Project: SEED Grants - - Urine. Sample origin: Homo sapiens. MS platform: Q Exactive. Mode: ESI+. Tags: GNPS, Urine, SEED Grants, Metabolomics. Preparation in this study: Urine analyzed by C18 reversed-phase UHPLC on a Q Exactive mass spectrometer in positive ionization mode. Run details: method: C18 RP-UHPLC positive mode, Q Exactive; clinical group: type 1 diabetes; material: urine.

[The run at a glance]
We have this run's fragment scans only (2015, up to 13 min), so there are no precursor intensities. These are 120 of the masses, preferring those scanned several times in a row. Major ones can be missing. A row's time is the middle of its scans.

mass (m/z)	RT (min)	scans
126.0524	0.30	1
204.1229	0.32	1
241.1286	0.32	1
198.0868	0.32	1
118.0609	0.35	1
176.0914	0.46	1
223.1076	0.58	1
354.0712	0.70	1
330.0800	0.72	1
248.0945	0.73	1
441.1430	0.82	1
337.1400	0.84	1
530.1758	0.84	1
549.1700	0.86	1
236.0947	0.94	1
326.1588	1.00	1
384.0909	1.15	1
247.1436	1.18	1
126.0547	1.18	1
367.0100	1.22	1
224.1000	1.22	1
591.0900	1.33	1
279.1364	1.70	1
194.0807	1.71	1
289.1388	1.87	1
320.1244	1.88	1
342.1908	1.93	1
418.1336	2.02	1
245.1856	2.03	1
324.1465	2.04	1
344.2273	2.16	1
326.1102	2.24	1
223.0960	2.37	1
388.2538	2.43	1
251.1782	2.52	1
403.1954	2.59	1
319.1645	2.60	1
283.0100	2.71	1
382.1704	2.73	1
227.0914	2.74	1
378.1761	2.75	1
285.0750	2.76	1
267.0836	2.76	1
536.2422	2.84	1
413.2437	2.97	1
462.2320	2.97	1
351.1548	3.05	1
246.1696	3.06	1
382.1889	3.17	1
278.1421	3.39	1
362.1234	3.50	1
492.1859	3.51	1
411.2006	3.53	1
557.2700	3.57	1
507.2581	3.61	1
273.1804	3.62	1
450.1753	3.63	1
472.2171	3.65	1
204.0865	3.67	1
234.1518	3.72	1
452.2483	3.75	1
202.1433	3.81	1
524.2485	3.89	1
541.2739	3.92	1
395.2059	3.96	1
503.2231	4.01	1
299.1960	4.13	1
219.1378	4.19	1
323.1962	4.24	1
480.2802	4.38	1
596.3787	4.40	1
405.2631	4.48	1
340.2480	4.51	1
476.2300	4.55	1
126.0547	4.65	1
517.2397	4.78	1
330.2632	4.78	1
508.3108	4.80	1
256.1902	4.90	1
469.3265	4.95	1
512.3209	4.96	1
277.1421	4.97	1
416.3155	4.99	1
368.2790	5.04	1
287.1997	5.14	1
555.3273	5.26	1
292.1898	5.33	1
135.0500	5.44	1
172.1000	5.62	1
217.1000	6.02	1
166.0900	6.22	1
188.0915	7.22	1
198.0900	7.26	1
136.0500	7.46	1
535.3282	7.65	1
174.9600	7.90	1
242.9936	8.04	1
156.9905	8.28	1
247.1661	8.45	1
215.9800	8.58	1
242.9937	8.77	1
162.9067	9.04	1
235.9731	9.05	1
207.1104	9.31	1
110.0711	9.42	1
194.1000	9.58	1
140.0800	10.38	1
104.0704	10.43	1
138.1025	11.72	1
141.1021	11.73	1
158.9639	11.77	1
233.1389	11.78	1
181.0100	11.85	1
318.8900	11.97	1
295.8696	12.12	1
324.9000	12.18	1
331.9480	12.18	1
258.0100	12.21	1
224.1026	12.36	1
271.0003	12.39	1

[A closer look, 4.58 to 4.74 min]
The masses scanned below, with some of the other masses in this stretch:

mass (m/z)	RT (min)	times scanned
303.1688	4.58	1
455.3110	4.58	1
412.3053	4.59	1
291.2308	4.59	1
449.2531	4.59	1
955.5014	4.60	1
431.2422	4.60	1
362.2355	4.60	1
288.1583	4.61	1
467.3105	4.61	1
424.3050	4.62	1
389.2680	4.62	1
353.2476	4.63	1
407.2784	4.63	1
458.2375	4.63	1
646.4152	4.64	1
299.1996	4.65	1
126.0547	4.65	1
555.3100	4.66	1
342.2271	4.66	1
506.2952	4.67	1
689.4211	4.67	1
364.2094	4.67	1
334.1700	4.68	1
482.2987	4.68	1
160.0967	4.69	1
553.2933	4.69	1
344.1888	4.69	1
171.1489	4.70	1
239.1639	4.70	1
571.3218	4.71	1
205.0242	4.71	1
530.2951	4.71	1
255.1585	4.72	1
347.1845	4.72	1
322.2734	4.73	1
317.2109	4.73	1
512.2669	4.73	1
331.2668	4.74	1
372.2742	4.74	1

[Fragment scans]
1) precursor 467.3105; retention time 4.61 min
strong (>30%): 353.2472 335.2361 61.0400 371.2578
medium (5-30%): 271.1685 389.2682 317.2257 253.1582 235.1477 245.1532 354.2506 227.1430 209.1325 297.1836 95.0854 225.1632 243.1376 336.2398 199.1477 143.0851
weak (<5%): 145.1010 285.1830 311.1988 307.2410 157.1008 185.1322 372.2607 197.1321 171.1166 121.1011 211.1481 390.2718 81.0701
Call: Formula candidates: C25H43N2O6+ 0.55. If C25H43N2O6+: fragments: 389.2682 C24H37O4+, 371.2578 C24H35O3+, 353.2472 C24H33O2+, 335.2361 C24H31O+, 317.2257 C24H29+, 307.2410 C23H31+, 253.1582 C18H21O+, 245.1532 C16H21O2+, 243.1376 C16H19O2+, 235.1477 C18H19+, 227.1430 C16H19O+, 225.1632 C17H21+, 209.1325 C16H17+, 199.1477 C15H19+, 185.1322 C14H17+, 157.1008 C12H13+, 145.1010 C11H13+, 143.0851 C11H11+, 95.0854 C7H11+. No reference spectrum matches.

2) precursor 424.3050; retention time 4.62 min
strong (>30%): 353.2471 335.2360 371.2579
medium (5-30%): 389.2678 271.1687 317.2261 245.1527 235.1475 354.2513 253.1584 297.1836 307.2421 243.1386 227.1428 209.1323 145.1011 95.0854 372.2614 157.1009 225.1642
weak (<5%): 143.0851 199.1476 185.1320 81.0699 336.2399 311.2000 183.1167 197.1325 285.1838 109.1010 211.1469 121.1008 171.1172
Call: [M+NH4]+ of C24H38O5; best candidate, uncertain: 7-Ketodeoxycholic acid, CC(CCC(=O)O)C1CCC2C3C(=O)CC4CC(O)CCC4(C)C3CC(O)C12C. Confidence 0.67. Likely class: Steroids and steroid derivatives.
Annotated peaks:
- 81.0699: C6H9+
- 95.0854: C7H11+
- 143.0851: C11H11+
- 145.1011: C11H13+
- 157.1009: C12H13+
- 185.1320: C14H17+
- 199.1476: C15H19+
- 209.1323: C16H17+
- 225.1642: C17H21+
- 227.1428: C16H19O+
- 307.2421: C23H31+
- 335.2360: C24H31O+
- 353.2471: C24H33O2+
- 371.2579: C24H35O3+ (2 H2O + NH3 lost)
- 389.2678: C24H37O4+ (H2O + NH3 lost)
Candidates for C24H38O5 [M+NH4]+, with the chance of each:
- 7-Ketodeoxycholic acid, CC(CCC(=O)O)C1CCC2C3C(=O)CC4CC(O)CCC4(C)C3CC(O)C12C, p=67%
- other, p=33%

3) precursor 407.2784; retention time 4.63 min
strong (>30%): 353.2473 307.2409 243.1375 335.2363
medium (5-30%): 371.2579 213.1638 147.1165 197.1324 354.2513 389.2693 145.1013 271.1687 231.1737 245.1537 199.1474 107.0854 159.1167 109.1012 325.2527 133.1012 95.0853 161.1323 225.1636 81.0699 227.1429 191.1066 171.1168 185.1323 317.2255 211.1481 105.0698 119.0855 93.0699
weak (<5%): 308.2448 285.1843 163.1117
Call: Comes out with scan 2, and the two masses fit one molecule, C24H38O5, as [M+NH4]+ there and [M+H]+ here. Going by this scan only: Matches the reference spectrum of 3-alpha-7-beta-12-keto. Formula C24H38O5, ion [M+H]+, structure CC(CCC(=O)O)C1CCC2C3C(O)CC4CC(O)CCC4(C)C3CC(=O)C12C.
Annotated peaks:
- 81.0699: C6H9+
- 93.0699: C7H9+
- 95.0853: C7H11+
- 105.0698: C8H9+
- 107.0854: C8H11+
- 109.1012: C8H13+
- 119.0855: C9H11+
- 133.1012: C10H13+
- 145.1013: C11H13+
- 147.1165: C11H15+
- 159.1167: C12H15+
- 161.1323: C12H17+
- 163.1117: C11H15O+
- 171.1168: C13H15+
- 185.1323: C14H17+
- 191.1066: C12H15O2+
- 197.1324: C15H17+
- 199.1474: C15H19+
- 211.1481: C16H19+
- 213.1638: C16H21+
- 231.1737: C16H23O+
- 245.1537: C16H21O2+
- 307.2409: C23H31+
- 317.2255: C24H29+
- 325.2527: C23H33O+
- 335.2363: C24H31O+
- 353.2473: C24H33O2+ (3 H2O lost)
- 371.2579: C24H35O3+ (2 H2O lost)
- 389.2693: C24H37O4+ (H2O lost)

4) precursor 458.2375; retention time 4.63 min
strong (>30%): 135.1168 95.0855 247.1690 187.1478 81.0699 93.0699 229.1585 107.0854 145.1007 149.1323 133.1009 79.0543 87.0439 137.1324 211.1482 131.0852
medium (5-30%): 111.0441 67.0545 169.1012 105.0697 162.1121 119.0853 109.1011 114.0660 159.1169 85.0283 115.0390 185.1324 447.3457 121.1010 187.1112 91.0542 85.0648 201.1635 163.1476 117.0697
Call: Best ion formula, uncertain: C22H36NO9+. Confidence 0.63.
Annotated peaks:
- 67.0545: C5H7+
- 79.0543: C6H7+
- 81.0699: C6H9+
- 85.0283: C4H5O2+
- 85.0648: C5H9O+
- 87.0439: C4H7O2+
- 91.0542: C7H7+
- 93.0699: C7H9+
- 95.0855: C7H11+
- 105.0697: C8H9+
- 107.0854: C8H11+
- 109.1011: C8H13+
- 111.0441: C6H7O2+
- 115.0390: C5H7O3+
- 117.0697: C9H9+
- 119.0853: C9H11+
- 121.1010: C9H13+
- 131.0852: C10H11+
- 133.1009: C10H13+
- 135.1168: C10H15+
- 137.1324: C10H17+
- 145.1007: C11H13+
- 149.1323: C11H17+
- 159.1169: C12H15+
- 162.1121: C7H16NO3+
- 163.1476: C12H19+
- 169.1012: C13H13+
- 185.1324: C14H17+
- 187.1112: C13H15O+
- 187.1478: C14H19+
- 201.1635: C15H21+
- 211.1482: C16H19+
- 229.1585: C16H21O+
- 247.1690: C16H23O2+

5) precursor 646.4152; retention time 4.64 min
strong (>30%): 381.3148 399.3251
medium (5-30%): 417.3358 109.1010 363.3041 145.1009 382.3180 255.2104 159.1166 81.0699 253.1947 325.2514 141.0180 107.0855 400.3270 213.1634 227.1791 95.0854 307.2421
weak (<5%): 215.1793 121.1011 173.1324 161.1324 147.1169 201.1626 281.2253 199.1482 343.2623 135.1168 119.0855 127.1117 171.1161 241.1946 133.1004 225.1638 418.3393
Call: C33H60NO11+; most likely C33H56O11 as [M+NH4]+. No structure assigned.

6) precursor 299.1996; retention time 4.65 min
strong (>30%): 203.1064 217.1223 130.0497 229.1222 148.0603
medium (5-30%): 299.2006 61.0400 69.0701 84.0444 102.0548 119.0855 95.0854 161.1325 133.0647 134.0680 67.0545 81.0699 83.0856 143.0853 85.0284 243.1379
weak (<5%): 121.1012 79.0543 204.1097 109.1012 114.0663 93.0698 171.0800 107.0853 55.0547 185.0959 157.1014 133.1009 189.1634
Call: Best ion formula, uncertain: C20H27O2+. Confidence 0.77.
Annotated peaks:
- 67.0545: C5H7+
- 69.0701: C5H9+
- 79.0543: C6H7+
- 81.0699: C6H9+
- 83.0856: C6H11+
- 85.0284: C4H5O2+
- 93.0698: C7H9+
- 95.0854: C7H11+
- 109.1012: C8H13+
- 119.0855: C9H11+
- 121.1012: C9H13+
- 133.0647: C9H9O+
- 143.0853: C11H11+
- 161.1325: C12H17+
- 203.1064: C13H15O2+ (C7H12 lost)
- 217.1223: C14H17O2+ (C6H10 lost)
- 229.1222: C15H17O2+ (C5H10 lost)
- 243.1379: C16H19O2+ (C4H8 lost)
- 299.2006: C20H27O2+ precursor

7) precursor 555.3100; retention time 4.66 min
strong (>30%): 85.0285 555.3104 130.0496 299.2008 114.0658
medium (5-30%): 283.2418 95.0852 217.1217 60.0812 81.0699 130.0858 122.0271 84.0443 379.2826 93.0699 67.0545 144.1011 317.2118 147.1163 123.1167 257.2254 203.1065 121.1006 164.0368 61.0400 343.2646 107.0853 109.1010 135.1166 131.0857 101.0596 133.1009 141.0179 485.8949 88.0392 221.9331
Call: Small ions: 147.1163 C11H15+, 135.1166 C10H15+, 133.1009 C10H13+, 131.0857 C10H11+, 130.0496 C5H8NO3+, 123.1167 C9H15+, 121.1006 C9H13+, 114.0658 C4H8N3O+, 109.1010 C8H13+, 107.0853 C8H11+, 101.0596 C5H9O2+, 95.0852 C7H11+, 93.0699 C7H9+, 88.0392 C3H6NO2+, 85.0285 C4H5O2+, 84.0443 C4H6NO+, 81.0699 C6H9+, 67.0545 C5H7+, 60.0812 C3H10N+. Commonly read as 85.0285 (the acylcarnitine marker), though other structures fit. No confident formula. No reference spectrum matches.

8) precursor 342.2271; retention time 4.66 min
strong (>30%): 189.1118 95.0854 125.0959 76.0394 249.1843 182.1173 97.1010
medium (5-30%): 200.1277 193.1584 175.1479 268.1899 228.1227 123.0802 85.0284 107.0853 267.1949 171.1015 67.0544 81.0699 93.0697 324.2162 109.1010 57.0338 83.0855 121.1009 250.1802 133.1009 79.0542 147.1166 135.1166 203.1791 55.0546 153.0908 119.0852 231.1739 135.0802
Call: A weak lead: FA 16:2;O2 amide of glycine, C18H31NO5, [M+H]+. Confidence 0.54.
Annotated peaks:
- 55.0546: C4H7+
- 57.0338: C3H5O+
- 67.0544: C5H7+
- 76.0394: C2H6NO2+
- 79.0542: C6H7+
- 81.0699: C6H9+
- 83.0855: C6H11+
- 85.0284: C4H5O2+
- 93.0697: C7H9+
- 95.0854: C7H11+
- 97.1010: C7H13+
- 107.0853: C8H11+
- 109.1010: C8H13+
- 119.0852: C9H11+
- 121.1009: C9H13+
- 123.0802: C8H11O+
- 125.0959: C8H13O+
- 133.1009: C10H13+
- 135.0802: C9H11O+
- 135.1166: C10H15+
- 147.1166: C11H15+
- 153.0908: C9H13O2+
- 171.1015: C9H15O3+
- 175.1479: C13H19+
- 182.1173: C10H16NO2+
- 189.1118: C9H17O4+
- 193.1584: C13H21O+
- 200.1277: C10H18NO3+
- 203.1791: C15H23+
- 228.1227: C11H18NO4+
- 231.1739: C16H23O+
- 249.1843: C16H25O2+ (C2H7NO3 lost)
- 250.1802: C15H24NO2+ (C3H8O3 lost)
- 267.1949: C16H27O3+ (C2H5NO2 lost)
- 268.1899: C15H26NO3+ (C3H6O2 lost)
- 324.2162: C18H30NO4+ (H2O lost)

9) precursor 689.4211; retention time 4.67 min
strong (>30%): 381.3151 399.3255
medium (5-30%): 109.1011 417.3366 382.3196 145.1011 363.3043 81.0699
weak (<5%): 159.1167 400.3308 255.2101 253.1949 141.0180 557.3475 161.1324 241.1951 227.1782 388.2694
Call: Small ions: 145.1011 C11H13+, 109.1011 C8H13+, 81.0699 C6H9+. No confident formula. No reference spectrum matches.

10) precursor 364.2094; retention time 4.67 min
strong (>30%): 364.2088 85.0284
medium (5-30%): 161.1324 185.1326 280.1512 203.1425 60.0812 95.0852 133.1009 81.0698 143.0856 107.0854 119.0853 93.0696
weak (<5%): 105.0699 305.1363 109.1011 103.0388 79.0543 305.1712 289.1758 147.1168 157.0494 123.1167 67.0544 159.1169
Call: Comes out with scan 8, and the two masses fit one molecule, C18H31NO5, as [M+H]+ there and [M+Na]+ here. Without that clue: Small ions: 161.1324 C12H17+, 143.0856 C11H11+, 133.1009 C10H13+, 119.0853 C9H11+, 107.0854 C8H11+, 105.0699 C8H9+, 95.0852 C7H11+, 93.0696 C7H9+, 85.0284 C4H5O2+, 81.0698 C6H9+, 60.0812 C3H10N+. Commonly read as 85.0284 (the acylcarnitine marker), though other structures fit. No confident formula. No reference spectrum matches.

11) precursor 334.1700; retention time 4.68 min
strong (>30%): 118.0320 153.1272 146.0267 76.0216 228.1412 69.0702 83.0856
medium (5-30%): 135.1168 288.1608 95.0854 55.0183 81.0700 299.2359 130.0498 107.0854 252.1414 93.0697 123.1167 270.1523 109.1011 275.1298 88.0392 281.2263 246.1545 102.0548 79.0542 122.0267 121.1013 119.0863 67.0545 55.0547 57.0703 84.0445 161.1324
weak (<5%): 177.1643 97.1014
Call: Small ions: 153.1272 C10H17O+, 135.1168 C10H15+, 130.0498 C5H8NO3+, 123.1167 C9H15+, 121.1013 C9H13+, 109.1011 C8H13+, 107.0854 C8H11+, 102.0548 C4H8NO2+, 95.0854 C7H11+, 93.0697 C7H9+, 88.0392 C3H6NO2+, 84.0445 C4H6NO+, 83.0856 C6H11+, 81.0700 C6H9+, 79.0542 C6H7+, 69.0702 C5H9+, 67.0545 C5H7+, 57.0703 C4H9+, 55.0547 C4H7+, 55.0183 C3H3O+. No confident formula. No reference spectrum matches.

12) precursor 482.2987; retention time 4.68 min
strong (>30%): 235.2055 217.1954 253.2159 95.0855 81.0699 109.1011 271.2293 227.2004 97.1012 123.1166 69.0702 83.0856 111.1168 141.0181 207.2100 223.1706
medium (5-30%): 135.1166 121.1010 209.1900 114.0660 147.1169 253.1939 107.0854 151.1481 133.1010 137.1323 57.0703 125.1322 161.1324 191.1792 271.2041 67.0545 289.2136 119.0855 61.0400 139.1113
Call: Small ions: 161.1324 C12H17+, 151.1481 C11H19+, 147.1169 C11H15+, 141.0181 C6H5O4+, 139.1113 C9H15O+, 137.1323 C10H17+, 135.1166 C10H15+, 133.1010 C10H13+, 125.1322 C9H17+, 123.1166 C9H15+, 121.1010 C9H13+, 119.0855 C9H11+, 114.0660 C4H8N3O+, 111.1168 C8H15+, 109.1011 C8H13+, 107.0854 C8H11+, 97.1012 C7H13+, 95.0855 C7H11+, 83.0856 C6H11+, 81.0699 C6H9+, 69.0702 C5H9+, 67.0545 C5H7+, 57.0703 C4H9+. No confident formula. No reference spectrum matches.

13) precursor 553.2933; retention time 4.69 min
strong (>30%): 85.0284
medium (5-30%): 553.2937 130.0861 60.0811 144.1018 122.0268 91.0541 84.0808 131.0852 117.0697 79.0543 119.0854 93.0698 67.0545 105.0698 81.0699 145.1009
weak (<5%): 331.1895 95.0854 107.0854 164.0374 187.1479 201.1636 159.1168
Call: Formula candidates: C28H45N2O7S+ 0.51. If C28H45N2O7S+: fragment formulas: 331.1895 C20H27O4+, 145.1009 C11H13+, 144.1018 C7H14NO2+, 131.0852 C10H11+, 130.0861 C6H12NO2+, 122.0268 C3H8NO2S+, 119.0854 C9H11+, 117.0697 C9H9+, 107.0854 C8H11+, 105.0698 C8H9+, 95.0854 C7H11+, 93.0698 C7H9+, 91.0541 C7H7+, 85.0284 C4H5O2+, 84.0808 C5H10N+, 81.0699 C6H9+, 79.0543 C6H7+, 67.0545 C5H7+, 60.0811 C3H10N+. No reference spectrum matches.

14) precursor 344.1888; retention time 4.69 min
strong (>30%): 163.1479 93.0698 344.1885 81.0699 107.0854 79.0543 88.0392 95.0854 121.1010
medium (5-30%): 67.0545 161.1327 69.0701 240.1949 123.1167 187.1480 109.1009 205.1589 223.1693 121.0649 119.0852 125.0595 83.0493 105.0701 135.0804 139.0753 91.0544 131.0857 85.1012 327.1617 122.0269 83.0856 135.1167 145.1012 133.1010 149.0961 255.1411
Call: C17H30NO4S+; most likely C17H29NO4S as [M+H]+. No structure assigned. Confidence 0.73.
Annotated peaks:
- 67.0545: C5H7+
- 69.0701: C5H9+
- 79.0543: C6H7+
- 81.0699: C6H9+
- 83.0493: C5H7O+
- 83.0856: C6H11+
- 85.1012: C6H13+
- 88.0392: C3H6NO2+
- 91.0544: C7H7+
- 93.0698: C7H9+
- 95.0854: C7H11+
- 105.0701: C8H9+
- 107.0854: C8H11+
- 109.1009: C8H13+
- 119.0852: C9H11+
- 121.0649: C8H9O+
- 121.1010: C9H13+
- 122.0269: C3H8NO2S+
- 123.1167: C9H15+
- 125.0595: C7H9O2+
- 131.0857: C10H11+
- 133.1010: C10H13+
- 135.0804: C9H11O+
- 135.1167: C10H15+
- 139.0753: C8H11O2+
- 145.1012: C11H13+
- 149.0961: C10H13O+
- 161.1327: C12H17+
- 163.1479: C12H19+
- 187.1480: C14H19+
- 205.1589: C14H21O+
- 223.1693: C14H23O2+
- 240.1949: C14H26NO2+
- 255.1411: C14H23O2S+ (C3H7NO2 lost)
- 327.1617: C17H27O4S+ (NH3 lost)
- 344.1885: C17H30NO4S+ precursor

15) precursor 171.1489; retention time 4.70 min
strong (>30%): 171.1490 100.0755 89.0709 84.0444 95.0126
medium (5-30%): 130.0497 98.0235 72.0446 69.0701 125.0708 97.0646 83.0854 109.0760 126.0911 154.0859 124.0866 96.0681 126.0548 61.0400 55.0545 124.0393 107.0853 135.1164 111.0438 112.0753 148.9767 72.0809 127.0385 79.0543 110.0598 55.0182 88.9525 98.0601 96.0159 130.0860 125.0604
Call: C9H19N2O+; most likely C9H18N2O as [M+H]+. No structure assigned. Confidence 0.87.
Annotated peaks:
- 55.0182: C3H3O+
- 55.0545: C4H7+
- 69.0701: C5H9+
- 72.0446: C3H6NO+ (C6H13N lost)
- 72.0809: C4H10N+ (C5H9NO lost)
- 79.0543: C6H7+
- 83.0854: C6H11+ (C3H8N2O lost)
- 84.0444: C4H6NO+ (C5H13N lost)
- 89.0709: C3H9N2O+ (C6H10 lost)
- 97.0646: C6H9O+ (C3H10N2 lost)
- 98.0601: C5H8NO+ (C4H11N lost)
- 100.0755: C5H10NO+ (C4H9N lost)
- 107.0853: C8H11+
- 109.0760: C6H9N2+
- 112.0753: C6H10NO+ (C3H9N lost)
- 126.0911: C7H12NO+ (C2H7N lost)
- 171.1490: C9H19N2O+ precursor

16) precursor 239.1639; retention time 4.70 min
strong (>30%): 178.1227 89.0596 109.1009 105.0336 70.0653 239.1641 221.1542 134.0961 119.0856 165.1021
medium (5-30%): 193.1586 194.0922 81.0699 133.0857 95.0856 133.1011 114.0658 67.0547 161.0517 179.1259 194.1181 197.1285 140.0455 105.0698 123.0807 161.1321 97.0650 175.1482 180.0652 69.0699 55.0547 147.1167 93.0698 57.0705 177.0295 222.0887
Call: Losses from the precursor: H2O to 221.1542, CH2O2 to 193.1586, CH2O2 + H2O to 175.1482. Small ions: 165.1021 C9H13N2O+, 161.1321 C12H17+, 147.1167 C11H15+, 133.1011 C10H13+, 133.0857 C6H13O3+, 123.0807 C8H11O+, 119.0856 C9H11+, 109.1009 C8H13+, 105.0698 C8H9+, 97.0650 C6H9O+, 95.0856 C7H11+, 93.0698 C7H9+, 89.0596 C4H9O2+, 81.0699 C6H9+, 69.0699 C5H9+, 67.0547 C5H7+, 57.0705 C4H9+, 55.0547 C4H7+. Commonly read as 133.0857 (polyethylene glycol unit), 89.0596 (polyethylene glycol unit), though other structures fit. No confident formula. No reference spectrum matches.

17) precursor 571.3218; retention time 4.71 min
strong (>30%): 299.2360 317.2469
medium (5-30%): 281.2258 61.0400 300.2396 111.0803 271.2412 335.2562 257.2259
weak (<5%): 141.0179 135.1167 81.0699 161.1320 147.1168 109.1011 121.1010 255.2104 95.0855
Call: Best ion formula, uncertain: C28H47N2O10+. This ion alone may not settle the call. Confidence 0.89.
Annotated peaks:
- 81.0699: C6H9+
- 111.0803: C7H11O+
- 135.1167: C10H15+
- 141.0179: C6H5O4+
- 161.1320: C12H17+
- 257.2259: C19H29+
- 271.2412: C20H31+
- 281.2258: C21H29+
- 299.2360: C21H31O+
- 317.2469: C21H33O2+

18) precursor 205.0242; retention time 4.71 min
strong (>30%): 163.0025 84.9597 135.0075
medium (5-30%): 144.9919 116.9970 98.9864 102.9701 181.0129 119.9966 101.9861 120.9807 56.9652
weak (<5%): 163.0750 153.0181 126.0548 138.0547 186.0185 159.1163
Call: Likely calcium adduct ion: CaC3H9N4O4+. Confidence 0.82.

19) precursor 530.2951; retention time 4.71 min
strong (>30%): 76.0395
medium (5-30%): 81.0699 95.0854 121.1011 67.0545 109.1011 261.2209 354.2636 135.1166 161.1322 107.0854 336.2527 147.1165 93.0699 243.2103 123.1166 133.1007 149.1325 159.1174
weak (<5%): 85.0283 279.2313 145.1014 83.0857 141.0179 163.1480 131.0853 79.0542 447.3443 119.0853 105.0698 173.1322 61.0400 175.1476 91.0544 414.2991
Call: The ion is C26H44NO10+. Confidence 0.97.
Annotated peaks:
- 67.0545: C5H7+
- 76.0395: C2H6NO2+
- 79.0542: C6H7+
- 81.0699: C6H9+
- 83.0857: C6H11+
- 85.0283: C4H5O2+
- 93.0699: C7H9+
- 95.0854: C7H11+
- 107.0854: C8H11+
- 109.1011: C8H13+
- 121.1011: C9H13+
- 123.1166: C9H15+
- 131.0853: C10H11+
- 133.1007: C10H13+
- 135.1166: C10H15+
- 141.0179: C6H5O4+
- 145.1014: C11H13+
- 147.1165: C11H15+
- 149.1325: C11H17+
- 159.1174: C12H15+
- 161.1322: C12H17+
- 163.1480: C12H19+
- 243.2103: C18H27+
- 261.2209: C18H29O+
- 279.2313: C18H31O2+
- 336.2527: C20H34NO3+
- 354.2636: C20H36NO4+

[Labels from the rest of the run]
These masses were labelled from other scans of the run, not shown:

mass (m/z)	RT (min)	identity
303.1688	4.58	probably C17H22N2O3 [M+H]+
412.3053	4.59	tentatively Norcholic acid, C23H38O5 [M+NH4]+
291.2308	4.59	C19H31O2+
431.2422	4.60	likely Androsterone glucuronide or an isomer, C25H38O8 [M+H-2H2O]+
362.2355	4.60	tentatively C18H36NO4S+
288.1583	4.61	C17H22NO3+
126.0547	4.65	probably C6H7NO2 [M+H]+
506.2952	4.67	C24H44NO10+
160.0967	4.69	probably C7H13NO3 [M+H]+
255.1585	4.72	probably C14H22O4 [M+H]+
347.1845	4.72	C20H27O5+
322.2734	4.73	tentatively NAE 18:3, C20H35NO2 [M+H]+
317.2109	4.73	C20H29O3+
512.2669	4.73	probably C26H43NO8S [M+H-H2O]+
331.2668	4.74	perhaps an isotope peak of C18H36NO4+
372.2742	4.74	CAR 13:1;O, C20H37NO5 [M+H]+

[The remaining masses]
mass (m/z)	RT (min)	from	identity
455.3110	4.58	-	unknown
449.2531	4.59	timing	probably [M+H-H2O]+ of the molecule that gives 431.2422 (likely Androsterone glucuronide or an isomer)
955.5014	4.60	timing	probably [2M+Na]+ of the molecule that gives 431.2422 (likely Androsterone glucuronide or an isomer)
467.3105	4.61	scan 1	unknown
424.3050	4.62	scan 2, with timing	tentatively 7-Ketodeoxycholic acid, C24H38O5 [M+NH4]+, though it may just be [M+NH4]+ of the molecule that gives 407.2784 (putatively 3-alpha-7-beta-12-keto)
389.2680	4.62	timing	probably [M+H-H2O]+ of the molecule that gives 407.2784 (putatively 3-alpha-7-beta-12-keto)
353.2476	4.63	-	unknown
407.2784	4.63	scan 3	putatively 3-alpha-7-beta-12-keto, C24H38O5 [M+H]+
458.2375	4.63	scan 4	tentatively C22H36NO9+
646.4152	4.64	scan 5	probably C33H56O11 [M+NH4]+
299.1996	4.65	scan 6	tentatively C20H27O2+
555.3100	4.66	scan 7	unknown
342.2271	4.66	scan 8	tentatively FA 16:2;O2 amide of glycine, C18H31NO5 [M+H]+
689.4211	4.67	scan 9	unknown
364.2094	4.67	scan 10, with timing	probably [M+Na]+ of the molecule that gives 342.2271 (tentatively FA 16:2;O2 amide of glycine)
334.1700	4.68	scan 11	unknown
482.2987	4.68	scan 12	unknown
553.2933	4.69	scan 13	unknown
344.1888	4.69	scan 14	probably C17H29NO4S [M+H]+
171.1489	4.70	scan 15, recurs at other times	probably C9H18N2O [M+H]+ (perhaps background, or a peak's tail)
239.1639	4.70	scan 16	unknown
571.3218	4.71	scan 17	tentatively C28H47N2O10+
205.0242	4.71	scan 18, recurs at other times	probably a calcium adduct ion (perhaps background, or a peak's tail)
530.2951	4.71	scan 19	C26H44NO10+

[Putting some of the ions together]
- At 4.60 min, 3 masses probably come from one molecule, likely Androsterone glucuronide or an isomer (C25H38O8): 431.2422 [M+H-2H2O]+, 449.2531 [M+H-H2O]+ and 955.5014 [2M+Na]+.
- At 4.63 min, 2 masses probably come from one molecule, putatively 3-alpha-7-beta-12-keto (C24H38O5): 407.2784 [M+H]+ and 389.2680 [M+H-H2O]+.
- At 4.66 min, 2 masses probably come from one molecule, tentatively FA 16:2;O2 amide of glycine (C18H31NO5): 342.2271 [M+H]+ and 364.2094 [M+Na]+.